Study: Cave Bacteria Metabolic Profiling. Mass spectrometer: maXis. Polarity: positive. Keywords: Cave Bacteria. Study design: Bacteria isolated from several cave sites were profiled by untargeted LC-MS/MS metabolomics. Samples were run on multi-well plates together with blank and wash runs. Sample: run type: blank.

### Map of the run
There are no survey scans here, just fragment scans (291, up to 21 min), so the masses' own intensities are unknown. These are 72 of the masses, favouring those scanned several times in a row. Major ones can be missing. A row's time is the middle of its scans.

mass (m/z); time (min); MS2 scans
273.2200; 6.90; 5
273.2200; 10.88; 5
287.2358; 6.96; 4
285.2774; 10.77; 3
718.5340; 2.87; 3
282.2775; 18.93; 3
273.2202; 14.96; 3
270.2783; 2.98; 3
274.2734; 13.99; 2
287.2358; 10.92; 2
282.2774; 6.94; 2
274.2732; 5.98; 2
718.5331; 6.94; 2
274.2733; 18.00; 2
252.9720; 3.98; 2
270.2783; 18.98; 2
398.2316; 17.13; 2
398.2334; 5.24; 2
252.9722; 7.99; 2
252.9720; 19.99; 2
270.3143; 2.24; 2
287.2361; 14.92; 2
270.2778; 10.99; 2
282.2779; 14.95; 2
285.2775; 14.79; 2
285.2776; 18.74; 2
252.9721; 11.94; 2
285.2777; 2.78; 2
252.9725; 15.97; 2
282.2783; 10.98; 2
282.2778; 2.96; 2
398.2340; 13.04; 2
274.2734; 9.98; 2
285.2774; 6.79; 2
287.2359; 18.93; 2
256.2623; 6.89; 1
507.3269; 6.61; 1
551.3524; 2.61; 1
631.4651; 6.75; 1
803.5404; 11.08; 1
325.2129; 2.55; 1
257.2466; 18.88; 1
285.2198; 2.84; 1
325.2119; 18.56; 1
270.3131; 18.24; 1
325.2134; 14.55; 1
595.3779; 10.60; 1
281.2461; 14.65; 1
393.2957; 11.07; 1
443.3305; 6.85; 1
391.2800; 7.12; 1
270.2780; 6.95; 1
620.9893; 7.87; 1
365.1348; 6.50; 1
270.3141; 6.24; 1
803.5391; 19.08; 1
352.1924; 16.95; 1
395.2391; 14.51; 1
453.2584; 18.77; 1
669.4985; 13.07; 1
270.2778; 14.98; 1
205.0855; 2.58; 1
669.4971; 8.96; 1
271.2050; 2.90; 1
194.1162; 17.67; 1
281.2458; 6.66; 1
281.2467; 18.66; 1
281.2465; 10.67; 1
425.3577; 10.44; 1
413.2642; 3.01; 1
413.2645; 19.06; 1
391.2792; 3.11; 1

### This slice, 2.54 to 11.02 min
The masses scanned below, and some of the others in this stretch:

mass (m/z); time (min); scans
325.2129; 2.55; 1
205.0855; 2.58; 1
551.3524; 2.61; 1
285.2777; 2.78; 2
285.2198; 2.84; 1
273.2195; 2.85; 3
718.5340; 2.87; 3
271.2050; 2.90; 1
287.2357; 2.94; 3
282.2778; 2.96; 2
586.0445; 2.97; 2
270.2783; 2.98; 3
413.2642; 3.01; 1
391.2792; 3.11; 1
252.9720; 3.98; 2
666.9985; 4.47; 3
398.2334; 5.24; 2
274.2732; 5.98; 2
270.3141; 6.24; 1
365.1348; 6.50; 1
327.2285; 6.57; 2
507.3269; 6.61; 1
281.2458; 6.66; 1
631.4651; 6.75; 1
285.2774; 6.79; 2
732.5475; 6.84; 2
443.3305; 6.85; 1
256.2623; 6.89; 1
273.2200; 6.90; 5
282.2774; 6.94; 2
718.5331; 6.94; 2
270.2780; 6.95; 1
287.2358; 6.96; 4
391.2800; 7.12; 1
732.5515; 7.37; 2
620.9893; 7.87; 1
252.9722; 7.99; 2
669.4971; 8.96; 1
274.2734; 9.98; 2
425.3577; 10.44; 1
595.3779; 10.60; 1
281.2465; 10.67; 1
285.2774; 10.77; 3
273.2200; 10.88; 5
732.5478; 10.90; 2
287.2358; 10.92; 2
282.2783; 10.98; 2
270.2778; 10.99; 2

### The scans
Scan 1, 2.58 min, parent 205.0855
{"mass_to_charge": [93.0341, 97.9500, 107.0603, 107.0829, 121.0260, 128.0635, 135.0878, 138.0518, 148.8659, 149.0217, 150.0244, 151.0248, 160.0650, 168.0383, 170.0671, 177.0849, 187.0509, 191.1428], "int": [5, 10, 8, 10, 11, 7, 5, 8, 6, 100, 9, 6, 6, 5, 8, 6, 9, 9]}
Composition C12H13O3+; not identified further.
Peaks:
  149.0217 C8H5O3+
  93.0341 C6H5O+

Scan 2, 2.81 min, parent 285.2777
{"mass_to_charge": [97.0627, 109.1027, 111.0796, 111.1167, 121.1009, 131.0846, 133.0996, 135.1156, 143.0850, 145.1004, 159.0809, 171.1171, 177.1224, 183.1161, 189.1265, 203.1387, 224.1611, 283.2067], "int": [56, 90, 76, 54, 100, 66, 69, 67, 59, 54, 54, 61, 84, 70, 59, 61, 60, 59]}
Best ion formula, uncertain: C18H37O2+.

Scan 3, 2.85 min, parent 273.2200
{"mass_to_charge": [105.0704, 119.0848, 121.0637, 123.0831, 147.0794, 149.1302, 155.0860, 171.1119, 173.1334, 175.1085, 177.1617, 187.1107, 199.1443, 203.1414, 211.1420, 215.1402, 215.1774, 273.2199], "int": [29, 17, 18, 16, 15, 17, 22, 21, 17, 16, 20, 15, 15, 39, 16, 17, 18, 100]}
Best ion formula, uncertain: C19H29O+.

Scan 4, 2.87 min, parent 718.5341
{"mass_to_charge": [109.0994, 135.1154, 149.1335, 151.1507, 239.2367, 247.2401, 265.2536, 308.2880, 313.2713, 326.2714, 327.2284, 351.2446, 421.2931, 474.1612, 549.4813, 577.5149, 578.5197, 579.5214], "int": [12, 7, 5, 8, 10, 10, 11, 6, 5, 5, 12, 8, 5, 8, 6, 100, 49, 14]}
Lipid: PE 34:1 (C39H76NO8P, [M+H]+).
Peaks:
  326.2714 C19H36NO3+
  313.2713 C19H37O3+
  265.2536 C18H33O+
  247.2401 C18H31+
  239.2367 C16H31O+
  149.1335 C11H17+
  135.1154 C10H15+
  109.0994 C8H13+

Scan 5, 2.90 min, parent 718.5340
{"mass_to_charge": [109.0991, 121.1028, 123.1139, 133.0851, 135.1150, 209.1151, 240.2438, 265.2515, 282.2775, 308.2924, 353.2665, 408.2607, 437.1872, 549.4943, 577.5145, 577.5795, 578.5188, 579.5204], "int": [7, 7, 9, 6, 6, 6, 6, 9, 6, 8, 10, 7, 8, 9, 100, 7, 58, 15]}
PE 34:1, C39H76NO8P, [M+H]+; phosphatidylethanolamine by its class-specific fragments.
Peaks:
  549.4943 C35H65O4+
  353.2665 C21H37O4+
  308.2924 C20H38NO+
  282.2775 C18H36NO+
  265.2515 C18H33O+
  209.1151 C12H17O3+
  121.1028 C9H13+

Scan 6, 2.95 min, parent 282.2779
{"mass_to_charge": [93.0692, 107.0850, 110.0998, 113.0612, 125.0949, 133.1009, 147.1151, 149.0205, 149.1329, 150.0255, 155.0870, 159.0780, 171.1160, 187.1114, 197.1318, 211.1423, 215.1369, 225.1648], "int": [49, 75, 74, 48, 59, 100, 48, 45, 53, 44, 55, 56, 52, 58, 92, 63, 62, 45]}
Best ion formula, uncertain: C18H36NO+. A better scan would help confirm this. Some main peaks are unassigned, so the spectrum may be mixed.

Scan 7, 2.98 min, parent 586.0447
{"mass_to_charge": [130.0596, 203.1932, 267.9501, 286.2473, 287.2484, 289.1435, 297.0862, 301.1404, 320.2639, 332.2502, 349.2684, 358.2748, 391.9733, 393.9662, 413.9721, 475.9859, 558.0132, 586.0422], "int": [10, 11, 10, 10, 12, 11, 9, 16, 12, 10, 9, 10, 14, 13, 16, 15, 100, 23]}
Neutral losses: C2H4 to 558.0132. Ranked ion formulas (unconfirmed): C15H23N3NaO16P2+, score 0.15.

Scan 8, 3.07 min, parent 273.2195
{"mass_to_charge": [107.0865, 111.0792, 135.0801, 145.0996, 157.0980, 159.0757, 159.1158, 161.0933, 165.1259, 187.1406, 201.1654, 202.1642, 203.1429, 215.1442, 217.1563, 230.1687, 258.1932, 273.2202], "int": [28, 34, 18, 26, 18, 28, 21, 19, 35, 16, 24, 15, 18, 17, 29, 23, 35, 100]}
Best ion formula, uncertain: C19H29O+.
Peaks:
  273.2202 C19H29O+ precursor
  217.1563 C15H21O+
  215.1442 C15H19O+
  203.1429 C14H19O+
  201.1654 C15H21+
  165.1259 C11H17O+
  159.1158 C12H15+
  145.0996 C11H13+
  135.0801 C9H11O+
  111.0792 C7H11O+
  107.0865 C8H11+

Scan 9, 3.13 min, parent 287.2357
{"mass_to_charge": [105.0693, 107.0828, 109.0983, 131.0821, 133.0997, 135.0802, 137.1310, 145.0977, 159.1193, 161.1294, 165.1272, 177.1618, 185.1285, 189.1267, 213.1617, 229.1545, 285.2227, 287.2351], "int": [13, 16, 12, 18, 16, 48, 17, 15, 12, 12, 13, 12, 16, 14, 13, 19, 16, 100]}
Composition C20H31O+; not identified further.
Peaks:
  287.2351 C20H31O+ precursor
  213.1617 C16H21+
  189.1267 C13H17O+
  165.1272 C11H17O+
  137.1310 C10H17+
  135.0802 C9H11O+
  133.0997 C10H13+
  105.0693 C8H9+

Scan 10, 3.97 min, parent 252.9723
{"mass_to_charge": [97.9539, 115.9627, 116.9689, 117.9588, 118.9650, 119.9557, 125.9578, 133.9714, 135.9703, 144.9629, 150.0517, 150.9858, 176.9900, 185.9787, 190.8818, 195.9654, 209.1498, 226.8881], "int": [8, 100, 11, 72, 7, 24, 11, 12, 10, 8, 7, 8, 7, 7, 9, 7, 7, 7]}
Likely inorganic or metal-containing ion. A better scan would help confirm this.

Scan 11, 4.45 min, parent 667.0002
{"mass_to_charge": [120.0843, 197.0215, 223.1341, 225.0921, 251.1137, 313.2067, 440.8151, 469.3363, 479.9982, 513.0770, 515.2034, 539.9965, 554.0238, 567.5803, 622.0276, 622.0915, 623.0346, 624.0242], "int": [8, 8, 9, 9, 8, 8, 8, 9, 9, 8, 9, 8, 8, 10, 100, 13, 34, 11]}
Unknown.

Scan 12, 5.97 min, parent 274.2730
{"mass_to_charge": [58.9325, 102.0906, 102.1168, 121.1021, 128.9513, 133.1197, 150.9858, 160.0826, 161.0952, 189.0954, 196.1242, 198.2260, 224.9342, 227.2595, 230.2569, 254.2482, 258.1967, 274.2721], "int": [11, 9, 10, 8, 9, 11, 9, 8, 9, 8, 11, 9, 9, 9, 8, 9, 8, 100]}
Best ion formula, uncertain: C16H36NO2+. A better scan would help confirm this.

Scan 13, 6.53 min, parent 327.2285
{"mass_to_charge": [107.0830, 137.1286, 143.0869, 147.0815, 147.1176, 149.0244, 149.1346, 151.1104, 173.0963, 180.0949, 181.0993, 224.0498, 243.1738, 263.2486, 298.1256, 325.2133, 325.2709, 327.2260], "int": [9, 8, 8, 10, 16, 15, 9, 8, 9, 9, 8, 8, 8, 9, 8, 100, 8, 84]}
Ranked ion formulas (unconfirmed): C17H31N2O4+, score 0.41.

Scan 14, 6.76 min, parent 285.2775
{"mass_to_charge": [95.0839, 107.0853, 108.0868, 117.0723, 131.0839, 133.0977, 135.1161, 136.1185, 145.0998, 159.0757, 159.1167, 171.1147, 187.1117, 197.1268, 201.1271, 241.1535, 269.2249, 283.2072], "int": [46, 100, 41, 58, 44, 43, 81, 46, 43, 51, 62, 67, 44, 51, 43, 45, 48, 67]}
Best ion formula, uncertain: C18H37O2+. A better scan would help confirm this. Some main peaks are unassigned, so the spectrum may be mixed.

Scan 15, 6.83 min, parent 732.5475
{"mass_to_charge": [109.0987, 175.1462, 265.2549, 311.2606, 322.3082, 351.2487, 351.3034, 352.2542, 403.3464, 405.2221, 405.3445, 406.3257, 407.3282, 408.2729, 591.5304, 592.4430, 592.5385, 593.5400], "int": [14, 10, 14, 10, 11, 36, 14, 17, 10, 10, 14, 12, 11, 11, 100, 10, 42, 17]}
Probably PE 35:1, C40H78NO8P, as [M+H]+.
Peaks:
  592.5385 C34H75NO4P+
  407.3282 C22H48O4P+
  322.3082 C21H40NO+
  265.2549 C18H33O+
  175.1462 C13H19+

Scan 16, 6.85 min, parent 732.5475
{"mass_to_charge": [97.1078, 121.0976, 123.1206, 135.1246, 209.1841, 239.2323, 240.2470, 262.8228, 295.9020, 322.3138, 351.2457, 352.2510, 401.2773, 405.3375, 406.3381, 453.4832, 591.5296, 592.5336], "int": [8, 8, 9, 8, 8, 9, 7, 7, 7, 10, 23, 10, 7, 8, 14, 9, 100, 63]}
Probably PE 35:1, C40H78NO8P, as [M+H]+.
Peaks:
  592.5336 C37H70NO4+
  405.3375 C26H45O3+
  322.3138 C21H40NO+

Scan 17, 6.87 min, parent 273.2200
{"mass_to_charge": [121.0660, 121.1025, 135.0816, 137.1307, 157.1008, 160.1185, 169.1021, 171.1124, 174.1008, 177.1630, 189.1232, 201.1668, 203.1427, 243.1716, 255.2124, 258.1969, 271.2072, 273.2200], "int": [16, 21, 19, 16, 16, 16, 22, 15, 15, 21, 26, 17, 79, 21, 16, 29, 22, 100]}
Best ion formula, uncertain: C19H29O+.
Peaks:
  273.2200 C19H29O+ precursor
  255.2124 C19H27+
  203.1427 C14H19O+
  177.1630 C13H21+
  157.1008 C12H13+
  137.1307 C10H17+
  135.0816 C9H11O+
  121.1025 C9H13+
  121.0660 C8H9O+

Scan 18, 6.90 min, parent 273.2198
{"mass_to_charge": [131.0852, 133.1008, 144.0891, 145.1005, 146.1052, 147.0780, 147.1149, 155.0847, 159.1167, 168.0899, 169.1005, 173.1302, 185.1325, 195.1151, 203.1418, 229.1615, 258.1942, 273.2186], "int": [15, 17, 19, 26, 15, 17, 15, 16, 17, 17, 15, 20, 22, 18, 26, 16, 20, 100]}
Best ion formula, uncertain: C19H29O+.

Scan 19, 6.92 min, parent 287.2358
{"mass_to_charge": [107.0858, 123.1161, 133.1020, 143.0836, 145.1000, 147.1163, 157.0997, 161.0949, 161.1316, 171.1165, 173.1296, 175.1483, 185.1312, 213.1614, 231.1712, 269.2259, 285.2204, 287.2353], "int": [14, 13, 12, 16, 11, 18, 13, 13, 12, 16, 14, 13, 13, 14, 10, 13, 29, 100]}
Composition C20H31O+; not identified further.
Peaks:
  287.2353 C20H31O+ precursor
  269.2259 C20H29+
  213.1614 C16H21+
  185.1312 C14H17+
  175.1483 C13H19+
  171.1165 C13H15+
  161.1316 C12H17+
  161.0949 C11H13O+
  157.0997 C12H13+
  147.1163 C11H15+
  145.1000 C11H13+
  133.1020 C10H13+
  123.1161 C9H15+
  107.0858 C8H11+

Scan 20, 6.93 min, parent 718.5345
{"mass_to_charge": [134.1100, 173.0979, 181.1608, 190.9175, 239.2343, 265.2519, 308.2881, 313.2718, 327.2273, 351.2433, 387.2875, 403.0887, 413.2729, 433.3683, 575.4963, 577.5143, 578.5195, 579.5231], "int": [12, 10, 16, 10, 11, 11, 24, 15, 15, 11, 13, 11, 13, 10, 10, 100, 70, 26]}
phosphatidylethanolamine; PE 34:1; C39H76NO8P; [M+H]+.
Peaks:
  433.3683 C28H49O3+
  387.2875 C25H39O3+
  313.2718 C19H37O3+
  265.2519 C18H33O+
  239.2343 C16H31O+
  181.1608 C12H21O+
  173.0979 C12H13O+

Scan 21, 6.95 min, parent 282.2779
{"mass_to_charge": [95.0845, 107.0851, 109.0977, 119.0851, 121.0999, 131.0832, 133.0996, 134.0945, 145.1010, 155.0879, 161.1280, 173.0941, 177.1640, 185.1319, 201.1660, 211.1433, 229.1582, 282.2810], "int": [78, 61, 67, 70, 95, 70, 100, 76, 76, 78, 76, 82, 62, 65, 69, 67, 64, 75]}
Best ion formula, uncertain: C18H36NO+. A better scan would help confirm this. Some main peaks are unassigned, so the spectrum may be mixed.

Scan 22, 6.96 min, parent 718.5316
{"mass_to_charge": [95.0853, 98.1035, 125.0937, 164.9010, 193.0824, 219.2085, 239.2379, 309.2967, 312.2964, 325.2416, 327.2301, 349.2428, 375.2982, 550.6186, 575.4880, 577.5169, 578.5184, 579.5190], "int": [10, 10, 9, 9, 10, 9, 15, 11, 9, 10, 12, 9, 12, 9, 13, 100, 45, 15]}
C39H77NO8P+; most likely C39H76NO8P as [M+H]+. No structure assigned. Likely class: Glycerophospholipids.
Peaks:
  577.5169 C37H69O4+
  239.2379 C16H31O+
  219.2085 C16H27+
  95.0853 C7H11+

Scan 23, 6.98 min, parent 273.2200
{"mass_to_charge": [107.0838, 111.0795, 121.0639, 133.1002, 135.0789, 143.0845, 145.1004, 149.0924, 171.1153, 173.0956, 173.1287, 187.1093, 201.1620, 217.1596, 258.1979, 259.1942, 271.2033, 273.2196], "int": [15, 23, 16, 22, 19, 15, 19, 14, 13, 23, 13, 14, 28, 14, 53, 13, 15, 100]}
Composition C19H29O+; not identified further.
Peaks:
  273.2196 C19H29O+ precursor
  217.1596 C15H21O+
  201.1620 C15H21+
  173.0956 C12H13O+
  171.1153 C13H15+
  145.1004 C11H13+
  143.0845 C11H11+
  135.0789 C9H11O+
  133.1002 C10H13+
  121.0639 C8H9O+
  111.0795 C7H11O+
  107.0838 C8H11+

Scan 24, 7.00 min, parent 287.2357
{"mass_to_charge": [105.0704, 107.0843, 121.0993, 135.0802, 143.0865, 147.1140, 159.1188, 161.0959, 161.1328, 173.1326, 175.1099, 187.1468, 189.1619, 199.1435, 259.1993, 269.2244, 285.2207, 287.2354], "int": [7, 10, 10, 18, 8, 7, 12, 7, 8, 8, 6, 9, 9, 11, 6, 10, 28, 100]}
Composition C20H31O+; not identified further.
Peaks:
  287.2354 C20H31O+ precursor
  269.2244 C20H29+
  189.1619 C14H21+
  187.1468 C14H19+
  175.1099 C12H15O+
  173.1326 C13H17+
  161.1328 C12H17+
  161.0959 C11H13O+
  159.1188 C12H15+
  143.0865 C11H11+
  135.0802 C9H11O+
  107.0843 C8H11+
  105.0704 C8H9+

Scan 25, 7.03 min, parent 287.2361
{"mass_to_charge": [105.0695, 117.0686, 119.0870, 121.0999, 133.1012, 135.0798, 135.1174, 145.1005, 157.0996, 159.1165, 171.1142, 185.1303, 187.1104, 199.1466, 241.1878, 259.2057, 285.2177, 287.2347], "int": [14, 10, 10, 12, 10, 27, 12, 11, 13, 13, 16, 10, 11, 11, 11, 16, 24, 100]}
Composition C20H31O+; not identified further.
Peaks:
  287.2347 C20H31O+ precursor
  259.2057 C18H27O+
  199.1466 C15H19+
  187.1104 C13H15O+
  159.1165 C12H15+
  157.0996 C12H13+
  145.1005 C11H13+
  135.1174 C10H15+
  135.0798 C9H11O+
  133.1012 C10H13+
  121.0999 C9H13+
  119.0870 C9H11+
  117.0686 C9H9+
  105.0695 C8H9+

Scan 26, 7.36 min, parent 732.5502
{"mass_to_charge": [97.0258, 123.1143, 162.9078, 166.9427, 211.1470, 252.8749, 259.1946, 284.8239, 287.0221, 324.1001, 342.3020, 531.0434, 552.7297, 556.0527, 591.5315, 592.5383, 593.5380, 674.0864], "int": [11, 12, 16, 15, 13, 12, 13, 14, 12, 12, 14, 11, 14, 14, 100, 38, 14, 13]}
Lipid: PE 35:1 (C40H78NO8P, [M+H]+). Sum composition; the individual chains are not resolved.
Peaks:
  592.5383 C34H75NO4P+
  591.5315 C38H71O4+
  342.3020 C20H40NO3+

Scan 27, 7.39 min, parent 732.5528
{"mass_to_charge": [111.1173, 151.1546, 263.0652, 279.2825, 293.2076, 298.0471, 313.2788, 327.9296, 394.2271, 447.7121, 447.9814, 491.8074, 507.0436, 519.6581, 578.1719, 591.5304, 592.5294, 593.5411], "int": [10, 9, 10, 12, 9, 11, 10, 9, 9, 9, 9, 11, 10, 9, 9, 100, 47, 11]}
Lipid: PE 35:1 (C40H78NO8P, [M+H]+).
Peaks:
  592.5294 C37H70NO4+
  111.1173 C8H15+

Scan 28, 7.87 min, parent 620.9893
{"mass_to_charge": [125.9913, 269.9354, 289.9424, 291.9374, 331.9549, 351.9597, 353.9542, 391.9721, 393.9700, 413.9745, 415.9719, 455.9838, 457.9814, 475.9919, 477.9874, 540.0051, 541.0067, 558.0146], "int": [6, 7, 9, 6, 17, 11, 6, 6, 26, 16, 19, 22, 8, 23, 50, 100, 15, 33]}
Likely inorganic or metal-containing ion.

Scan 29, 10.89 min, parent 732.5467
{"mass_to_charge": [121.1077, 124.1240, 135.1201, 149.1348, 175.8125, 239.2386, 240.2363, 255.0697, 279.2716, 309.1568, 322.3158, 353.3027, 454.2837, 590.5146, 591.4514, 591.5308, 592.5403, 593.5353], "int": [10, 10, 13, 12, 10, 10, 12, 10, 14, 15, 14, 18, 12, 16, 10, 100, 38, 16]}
Best ion formula, uncertain: C40H79NO8P+.
Peaks:
  592.5403 C34H75NO4P+
  590.5146 C37H68NO4+
  353.3027 C22H41O3+
  279.2716 C19H35O+
  239.2386 C16H31O+

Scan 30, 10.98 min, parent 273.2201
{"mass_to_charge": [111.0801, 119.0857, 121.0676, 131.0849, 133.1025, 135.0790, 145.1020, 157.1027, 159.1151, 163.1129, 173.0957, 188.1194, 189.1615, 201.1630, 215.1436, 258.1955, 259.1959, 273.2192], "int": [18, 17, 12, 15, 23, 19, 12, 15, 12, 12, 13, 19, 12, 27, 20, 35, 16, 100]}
Composition C19H29O+; not identified further.
Peaks:
  273.2192 C19H29O+ precursor
  215.1436 C15H19O+
  201.1630 C15H21+
  173.0957 C12H13O+
  163.1129 C11H15O+
  159.1151 C12H15+
  157.1027 C12H13+
  145.1020 C11H13+
  135.0790 C9H11O+
  133.1025 C10H13+
  131.0849 C10H11+
  119.0857 C9H11+
  111.0801 C7H11O+

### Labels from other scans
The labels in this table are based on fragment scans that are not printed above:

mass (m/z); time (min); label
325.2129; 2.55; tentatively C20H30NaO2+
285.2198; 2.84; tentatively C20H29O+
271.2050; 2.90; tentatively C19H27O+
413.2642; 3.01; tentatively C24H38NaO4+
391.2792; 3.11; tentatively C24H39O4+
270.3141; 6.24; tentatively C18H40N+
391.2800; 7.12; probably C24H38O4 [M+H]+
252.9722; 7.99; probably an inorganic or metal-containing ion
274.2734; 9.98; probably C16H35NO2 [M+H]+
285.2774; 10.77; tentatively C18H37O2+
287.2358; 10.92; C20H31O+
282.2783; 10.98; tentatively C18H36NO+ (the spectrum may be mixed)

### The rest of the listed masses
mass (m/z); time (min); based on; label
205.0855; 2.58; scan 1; C12H13O3+
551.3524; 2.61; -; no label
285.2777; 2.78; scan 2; tentatively C18H37O2+
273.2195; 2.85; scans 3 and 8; tentatively C19H29O+
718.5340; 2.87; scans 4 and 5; PE 34:1, C39H76NO8P [M+H]+
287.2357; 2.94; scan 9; C20H31O+
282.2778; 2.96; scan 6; tentatively C18H36NO+ (the spectrum may be mixed)
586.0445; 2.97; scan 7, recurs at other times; no label (perhaps background, or a peak's tail)
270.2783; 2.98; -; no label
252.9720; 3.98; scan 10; probably an inorganic or metal-containing ion
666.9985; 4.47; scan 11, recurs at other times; no label (perhaps background, or a peak's tail)
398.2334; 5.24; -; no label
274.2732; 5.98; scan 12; tentatively C16H36NO2+
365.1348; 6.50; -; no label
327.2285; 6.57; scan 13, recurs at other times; no label (perhaps background, or a peak's tail)
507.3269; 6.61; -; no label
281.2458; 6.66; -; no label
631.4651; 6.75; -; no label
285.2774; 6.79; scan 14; tentatively C18H37O2+ (the spectrum may be mixed)
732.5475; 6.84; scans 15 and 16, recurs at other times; likely PE 35:1, C40H78NO8P [M+H]+ (perhaps background, or a peak's tail)
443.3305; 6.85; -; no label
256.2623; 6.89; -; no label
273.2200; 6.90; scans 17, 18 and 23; tentatively C19H29O+
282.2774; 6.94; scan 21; tentatively C18H36NO+ (the spectrum may be mixed)
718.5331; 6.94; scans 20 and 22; PE 34:1, C39H76NO8P [M+H]+
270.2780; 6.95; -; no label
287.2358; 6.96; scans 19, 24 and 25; C20H31O+
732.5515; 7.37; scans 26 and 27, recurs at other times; PE 35:1, C40H78NO8P [M+H]+ (perhaps background, or a peak's tail)
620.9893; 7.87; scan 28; probably an inorganic or metal-containing ion
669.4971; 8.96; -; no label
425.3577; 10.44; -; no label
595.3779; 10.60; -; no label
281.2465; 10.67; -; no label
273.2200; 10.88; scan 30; C19H29O+
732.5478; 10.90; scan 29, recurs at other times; tentatively C40H79NO8P+ (perhaps background, or a peak's tail)
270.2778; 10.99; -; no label